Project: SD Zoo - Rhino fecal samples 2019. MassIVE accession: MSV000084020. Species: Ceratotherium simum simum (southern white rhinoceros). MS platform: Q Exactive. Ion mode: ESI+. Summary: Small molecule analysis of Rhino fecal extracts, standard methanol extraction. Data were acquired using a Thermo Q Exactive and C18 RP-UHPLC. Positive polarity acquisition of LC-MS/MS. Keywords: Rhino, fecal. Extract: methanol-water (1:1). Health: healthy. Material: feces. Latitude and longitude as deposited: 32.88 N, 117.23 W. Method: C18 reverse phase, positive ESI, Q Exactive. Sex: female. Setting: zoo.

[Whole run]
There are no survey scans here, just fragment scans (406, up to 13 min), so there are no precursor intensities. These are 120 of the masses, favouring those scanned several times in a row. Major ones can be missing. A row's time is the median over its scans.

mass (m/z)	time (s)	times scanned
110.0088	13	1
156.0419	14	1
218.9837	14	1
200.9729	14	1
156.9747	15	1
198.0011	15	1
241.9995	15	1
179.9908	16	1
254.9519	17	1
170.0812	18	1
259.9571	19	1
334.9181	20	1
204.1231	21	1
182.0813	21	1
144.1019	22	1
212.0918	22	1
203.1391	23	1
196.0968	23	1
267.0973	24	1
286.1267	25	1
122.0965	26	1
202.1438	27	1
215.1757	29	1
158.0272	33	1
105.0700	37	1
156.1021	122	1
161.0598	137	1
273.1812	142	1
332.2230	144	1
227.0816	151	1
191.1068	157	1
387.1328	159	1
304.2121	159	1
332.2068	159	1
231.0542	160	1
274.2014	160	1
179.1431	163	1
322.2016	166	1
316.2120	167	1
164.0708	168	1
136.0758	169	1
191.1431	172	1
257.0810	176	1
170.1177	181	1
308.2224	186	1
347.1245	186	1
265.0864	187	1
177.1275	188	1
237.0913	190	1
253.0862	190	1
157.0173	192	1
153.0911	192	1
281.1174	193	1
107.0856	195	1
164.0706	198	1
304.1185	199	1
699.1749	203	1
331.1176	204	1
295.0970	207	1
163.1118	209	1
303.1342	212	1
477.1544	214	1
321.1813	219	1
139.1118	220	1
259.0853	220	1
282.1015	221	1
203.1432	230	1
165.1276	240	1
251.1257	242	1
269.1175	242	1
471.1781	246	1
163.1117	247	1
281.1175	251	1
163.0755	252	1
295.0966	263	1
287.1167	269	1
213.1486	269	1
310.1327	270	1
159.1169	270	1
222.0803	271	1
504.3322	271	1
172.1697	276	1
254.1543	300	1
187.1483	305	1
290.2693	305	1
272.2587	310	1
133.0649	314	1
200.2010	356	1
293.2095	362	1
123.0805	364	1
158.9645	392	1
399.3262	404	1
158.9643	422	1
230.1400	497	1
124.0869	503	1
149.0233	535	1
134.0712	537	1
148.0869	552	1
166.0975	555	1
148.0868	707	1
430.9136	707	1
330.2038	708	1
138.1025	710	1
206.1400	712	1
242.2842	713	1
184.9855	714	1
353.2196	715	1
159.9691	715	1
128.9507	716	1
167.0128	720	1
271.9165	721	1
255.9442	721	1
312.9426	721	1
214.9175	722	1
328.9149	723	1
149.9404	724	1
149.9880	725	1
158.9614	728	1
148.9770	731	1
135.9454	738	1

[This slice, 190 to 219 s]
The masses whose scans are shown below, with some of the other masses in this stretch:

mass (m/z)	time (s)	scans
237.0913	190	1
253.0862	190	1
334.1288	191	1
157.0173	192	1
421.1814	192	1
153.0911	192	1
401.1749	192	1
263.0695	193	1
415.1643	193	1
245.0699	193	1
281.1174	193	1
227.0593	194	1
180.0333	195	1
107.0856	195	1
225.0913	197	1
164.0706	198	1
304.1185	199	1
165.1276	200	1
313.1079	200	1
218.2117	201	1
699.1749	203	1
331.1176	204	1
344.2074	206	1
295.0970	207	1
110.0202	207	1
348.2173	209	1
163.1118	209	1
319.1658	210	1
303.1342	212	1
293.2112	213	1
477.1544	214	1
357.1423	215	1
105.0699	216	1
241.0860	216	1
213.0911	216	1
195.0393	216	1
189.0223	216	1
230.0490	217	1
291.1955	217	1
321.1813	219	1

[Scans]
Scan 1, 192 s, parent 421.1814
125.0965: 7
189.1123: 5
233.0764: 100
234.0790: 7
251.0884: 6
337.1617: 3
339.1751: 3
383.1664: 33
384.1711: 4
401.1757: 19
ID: Precursor loses HF to 401.1757. Small ions: 125.0965 C8H13O+. Formula: undetermined. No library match.

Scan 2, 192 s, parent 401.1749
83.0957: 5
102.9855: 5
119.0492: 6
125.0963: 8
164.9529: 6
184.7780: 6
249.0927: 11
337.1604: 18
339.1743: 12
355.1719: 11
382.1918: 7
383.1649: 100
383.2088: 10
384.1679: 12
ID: Precursor loses H2O to 383.1649. Ranked ion formulas (unconfirmed): C26H25O4+, score 0.79. Under C26H25O4+: assigned ions: 383.1649 C26H23O3+, 339.1743 C25H23O+, 125.0963 C8H13O+, 119.0492 C8H7O+. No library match.

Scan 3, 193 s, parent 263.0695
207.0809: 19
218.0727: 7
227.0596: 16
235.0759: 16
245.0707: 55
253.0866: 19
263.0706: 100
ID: Tentative composition C17H11O3+. This scan alone may not settle the call.

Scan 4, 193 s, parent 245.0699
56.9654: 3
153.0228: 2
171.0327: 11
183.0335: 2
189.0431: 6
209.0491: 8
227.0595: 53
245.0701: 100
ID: Reads as metal adduct ion.

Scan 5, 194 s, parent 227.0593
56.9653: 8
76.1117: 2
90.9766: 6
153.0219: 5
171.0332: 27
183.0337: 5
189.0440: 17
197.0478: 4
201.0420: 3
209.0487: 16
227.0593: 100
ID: Reads as metal adduct ion.

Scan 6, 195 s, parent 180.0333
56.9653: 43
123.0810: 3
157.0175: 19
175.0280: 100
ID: Likely calcium adduct ion: CaC7H10NO2+.

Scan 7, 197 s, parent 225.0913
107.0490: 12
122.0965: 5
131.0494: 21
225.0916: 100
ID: Likely formula C15H12O2 ([M+H]+, ion C15H13O2+).
Candidates for C15H12O2 [M+H]+, with the chance of each:
- pterocarpan, c1ccc2c(c1)OC1c3ccccc3OCC21 (39%)
- 2-phenoxy-2H-chromene, C1=CC(Oc2ccccc2)Oc2ccccc21 (3%)
- something else (58%)
Peak assignments:
- 107.0490 C7H7O+ loss of C8H6O
- 131.0494 C9H7O+ loss of C6H6O
- 225.0916 C15H13O2+ precursor

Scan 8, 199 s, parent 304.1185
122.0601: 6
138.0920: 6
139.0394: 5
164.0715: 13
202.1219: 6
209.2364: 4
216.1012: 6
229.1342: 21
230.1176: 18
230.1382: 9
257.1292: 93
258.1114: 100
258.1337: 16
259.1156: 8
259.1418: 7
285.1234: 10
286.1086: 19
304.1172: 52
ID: Precursor loses H2O to 286.1086, C2H2O3 to 230.1176. Small ions: 139.0394 C7H7O3+, 122.0601 C7H8NO+. Formula: undetermined. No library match.

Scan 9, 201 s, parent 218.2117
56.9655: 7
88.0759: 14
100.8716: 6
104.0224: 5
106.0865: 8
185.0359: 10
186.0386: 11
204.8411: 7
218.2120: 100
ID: The ion is C12H28NO2+.

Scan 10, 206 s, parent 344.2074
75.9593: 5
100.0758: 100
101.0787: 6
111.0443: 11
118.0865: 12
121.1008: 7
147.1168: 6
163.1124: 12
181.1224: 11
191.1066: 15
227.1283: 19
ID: Likely formula C17H29NO6 ([M+H]+, ion C17H30NO6+).
Peak assignments:
- 100.0758 C5H10NO+
- 111.0443 C6H7O2+
- 118.0865 C5H12NO2+
- 121.1008 C9H13+
- 147.1168 C11H15+ loss of C6H15NO6
- 163.1124 C11H15O+ loss of C6H15NO5
- 181.1224 C11H17O2+ loss of C6H13NO4
- 227.1283 C12H19O4+ loss of C5H11NO2

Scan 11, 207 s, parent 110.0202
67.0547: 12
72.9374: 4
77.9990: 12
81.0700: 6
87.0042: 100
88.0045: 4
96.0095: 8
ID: Formula: undetermined. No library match.

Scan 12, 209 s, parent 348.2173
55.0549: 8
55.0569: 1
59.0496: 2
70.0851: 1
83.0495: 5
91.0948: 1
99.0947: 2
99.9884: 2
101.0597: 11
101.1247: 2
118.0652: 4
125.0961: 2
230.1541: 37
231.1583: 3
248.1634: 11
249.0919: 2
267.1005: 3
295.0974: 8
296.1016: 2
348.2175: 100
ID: Tentative composition C20H30NO4+.
Candidates for C20H30NO4 [M]+, with the chance of each:
- O=C(O)CCCCCCCC=Cc1cccc[n+]1CCCCC(=O)O (in silico) (13%)
- O=C(O)CCCCCCCC=Cc1ccc[n+](CCCCC(=O)O)c1 (in silico) (4%)
- something else (83%)
Peak assignments:
- 55.0549 C4H7+
- 59.0496 C3H7O+
- 83.0495 C5H7O+
- 101.0597 C5H9O2+
- 118.0652 C8H8N+
- 125.0961 C8H13O+
- 230.1541 C15H20NO+ loss of C5H10O3
- 348.2175 C20H30NO4+ precursor

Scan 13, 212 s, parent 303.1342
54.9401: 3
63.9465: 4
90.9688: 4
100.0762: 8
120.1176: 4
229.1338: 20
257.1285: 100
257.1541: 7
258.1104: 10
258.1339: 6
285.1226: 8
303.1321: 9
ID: Likely formula C16H18N2O4 ([M+H]+, ion C16H19N2O4+).
Candidates for C16H18N2O4 [M+H]+, with the chance of each:
- C=CC1=C(C)C(=CC2=C(C)C(CCC(=O)O)C(=O)N2)NC1=O (10%)
- CCC1=C(C)C(=O)NC1=CC1=NC(=O)C(CCC(=O)O)=C1C (in silico) (7%)
- something else (83%)
Peak assignments:
- 100.0762 C5H10NO+
- 229.1338 C14H17N2O+ loss of C2H2O3
- 257.1285 C15H17N2O2+ loss of CH2O2
- 303.1321 C16H19N2O4+ precursor

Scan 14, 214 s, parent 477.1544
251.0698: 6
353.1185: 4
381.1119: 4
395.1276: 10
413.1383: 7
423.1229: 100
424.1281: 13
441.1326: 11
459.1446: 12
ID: Likely formula C27H24O8 ([M+H]+, ion C27H25O8+).
Peak assignments:
- 251.0698 C16H11O3+
- 381.1119 C25H17O4+
- 395.1276 C26H19O4+
- 413.1383 C26H21O5+ loss of CH2O2 + H2O
- 423.1229 C27H19O5+ loss of 3 H2O
- 441.1326 C27H21O6+ loss of 2 H2O
- 459.1446 C27H23O7+ loss of H2O

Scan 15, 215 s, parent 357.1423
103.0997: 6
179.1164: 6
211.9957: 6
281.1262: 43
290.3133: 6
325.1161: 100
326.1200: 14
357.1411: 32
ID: Likely formula C17H22N2O5 ([M+Na]+, ion C17H22N2NaO5+). Likely class: Carboxylic acids and derivatives.
Peak assignments:
- 179.1164 C8H16N2NaO+ loss of C9H6O4
- 281.1262 C15H18N2NaO2+ loss of C2H4O3
- 325.1161 C16H18N2NaO4+ loss of CH4O
- 357.1411 C17H22N2NaO5+ precursor

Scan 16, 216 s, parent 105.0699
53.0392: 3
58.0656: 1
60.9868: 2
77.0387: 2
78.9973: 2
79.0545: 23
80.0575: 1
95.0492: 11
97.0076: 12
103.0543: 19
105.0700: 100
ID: The ion is C8H9+.

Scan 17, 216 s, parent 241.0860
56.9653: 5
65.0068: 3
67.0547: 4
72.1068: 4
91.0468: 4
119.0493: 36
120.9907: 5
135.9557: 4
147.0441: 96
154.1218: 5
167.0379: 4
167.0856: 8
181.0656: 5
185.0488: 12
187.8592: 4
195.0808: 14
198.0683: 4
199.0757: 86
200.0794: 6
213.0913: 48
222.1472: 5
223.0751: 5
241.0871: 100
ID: The ion is C15H13O3+.
Peak assignments:
- 67.0547 C5H7+ loss of C10H6O3
- 119.0493 C8H7O+ loss of C7H6O2
- 147.0441 C9H7O2+ loss of C6H6O
- 167.0856 C13H11+ loss of C2H2O3
- 181.0656 C13H9O+ loss of C2H4O2
- 195.0808 C14H11O+ loss of CH2O2
- 199.0757 C13H11O2+ loss of C2H2O
- 213.0913 C14H13O2+ loss of CO
- 223.0751 C15H11O2+ loss of H2O
- 241.0871 C15H13O3+ precursor

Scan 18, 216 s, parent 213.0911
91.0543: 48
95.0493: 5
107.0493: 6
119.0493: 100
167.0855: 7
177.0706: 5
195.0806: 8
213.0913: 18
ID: The ion is C14H13O2+.
Peak assignments:
- 91.0543 C7H7+ loss of C7H6O2
- 95.0493 C6H7O+ loss of C8H6O
- 107.0493 C7H7O+ loss of C7H6O
- 119.0493 C8H7O+ loss of C6H6O
- 167.0855 C13H11+ loss of CH2O2
- 177.0706 C14H9+ loss of 2 H2O
- 195.0806 C14H11O+ loss of H2O
- 213.0913 C14H13O2+ precursor

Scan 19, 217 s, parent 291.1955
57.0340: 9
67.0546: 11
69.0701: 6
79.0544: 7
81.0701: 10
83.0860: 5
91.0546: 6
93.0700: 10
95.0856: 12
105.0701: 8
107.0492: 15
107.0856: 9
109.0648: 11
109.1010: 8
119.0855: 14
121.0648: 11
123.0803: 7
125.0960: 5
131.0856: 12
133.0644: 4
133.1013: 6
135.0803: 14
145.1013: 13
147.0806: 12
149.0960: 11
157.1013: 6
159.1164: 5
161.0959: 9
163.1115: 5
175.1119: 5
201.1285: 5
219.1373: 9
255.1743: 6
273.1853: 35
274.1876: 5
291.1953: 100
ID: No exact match. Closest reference: FA 18:2;O3 ([M+H-2H2O]+ 293.2111), shifted by -2.0157 (-H2). (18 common, 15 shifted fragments) Ion formula C18H27O3+. The link is tentative.
Peak assignments:
- 67.0546 C5H7+
- 69.0701 C5H9+
- 79.0544 C6H7+
- 81.0701 C6H9+
- 83.0860 C6H11+
- 91.0546 C7H7+
- 93.0700 C7H9+ loss of C11H18O3
- 95.0856 C7H11+ loss of C11H16O3
- 105.0701 C8H9+ loss of C10H18O3
- 107.0492 C7H7O+ loss of C11H20O2
- 107.0856 C8H11+ loss of C10H16O3
- 109.0648 C7H9O+ loss of C11H18O2
- 109.1010 C8H13+ loss of C10H14O3
- 119.0855 C9H11+ loss of C9H16O3
- 121.0648 C8H9O+ loss of C10H18O2
- 123.0803 C8H11O+ loss of C10H16O2
- 125.0960 C8H13O+ loss of C10H14O2
- 131.0856 C10H11+ loss of C8H16O3
- 133.0644 C9H9O+ loss of C9H18O2
- 133.1013 C10H13+ loss of C8H14O3
- 135.0803 C9H11O+ loss of C9H16O2
- 145.1013 C11H13+ loss of C7H14O3
- 147.0806 C10H11O+ loss of C8H16O2
- 149.0960 C10H13O+ loss of C8H14O2
- 157.1013 C12H13+ loss of C6H14O3
- 159.1164 C12H15+ loss of C6H12O3
- 161.0959 C11H13O+ loss of C7H14O2
- 163.1115 C11H15O+ loss of C7H12O2
- 255.1743 C18H23O+ loss of 2 H2O
- 273.1853 C18H25O2+ loss of H2O
- 291.1953 C18H27O3+ precursor

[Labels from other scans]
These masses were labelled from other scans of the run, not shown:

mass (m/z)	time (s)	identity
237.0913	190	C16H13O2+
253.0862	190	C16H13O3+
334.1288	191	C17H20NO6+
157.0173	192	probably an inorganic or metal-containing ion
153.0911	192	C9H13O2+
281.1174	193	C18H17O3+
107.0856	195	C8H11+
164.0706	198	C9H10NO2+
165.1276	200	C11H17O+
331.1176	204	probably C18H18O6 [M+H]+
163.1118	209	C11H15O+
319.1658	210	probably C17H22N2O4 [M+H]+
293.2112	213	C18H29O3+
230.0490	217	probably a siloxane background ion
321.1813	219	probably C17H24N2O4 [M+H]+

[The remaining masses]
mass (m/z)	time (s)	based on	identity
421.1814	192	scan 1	unassigned
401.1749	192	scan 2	unassigned
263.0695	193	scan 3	tentatively C17H11O3+
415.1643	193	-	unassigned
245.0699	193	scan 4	probably a metal adduct ion
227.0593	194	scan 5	probably a metal adduct ion
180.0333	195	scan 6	probably a calcium adduct ion
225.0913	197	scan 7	probably C15H12O2 [M+H]+
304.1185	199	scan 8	unassigned
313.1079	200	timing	probably [M+H-H2O]+ of the molecule that gives 331.1176 (C18H18O6)
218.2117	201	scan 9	probably C12H28NO2+
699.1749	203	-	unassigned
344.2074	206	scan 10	probably C17H29NO6 [M+H]+
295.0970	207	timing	probably [M+H-2H2O]+ of the molecule that gives 331.1176 (C18H18O6)
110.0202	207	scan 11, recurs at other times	unassigned (perhaps background, or a peak's tail)
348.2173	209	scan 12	tentatively C20H30NO4+
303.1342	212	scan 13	probably C16H18N2O4 [M+H]+
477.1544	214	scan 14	probably C27H24O8 [M+H]+
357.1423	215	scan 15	probably C17H22N2O5 [M+Na]+
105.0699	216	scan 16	probably C8H9+
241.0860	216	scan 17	C15H13O3+
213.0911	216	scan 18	C14H13O2+
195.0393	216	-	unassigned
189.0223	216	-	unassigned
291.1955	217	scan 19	C18H27O3+

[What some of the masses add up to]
- At 204 s, 3 masses probably come from one molecule, C18H18O6: 331.1176 [M+H]+, 313.1079 [M+H-H2O]+ and 295.0970 [M+H-2H2O]+.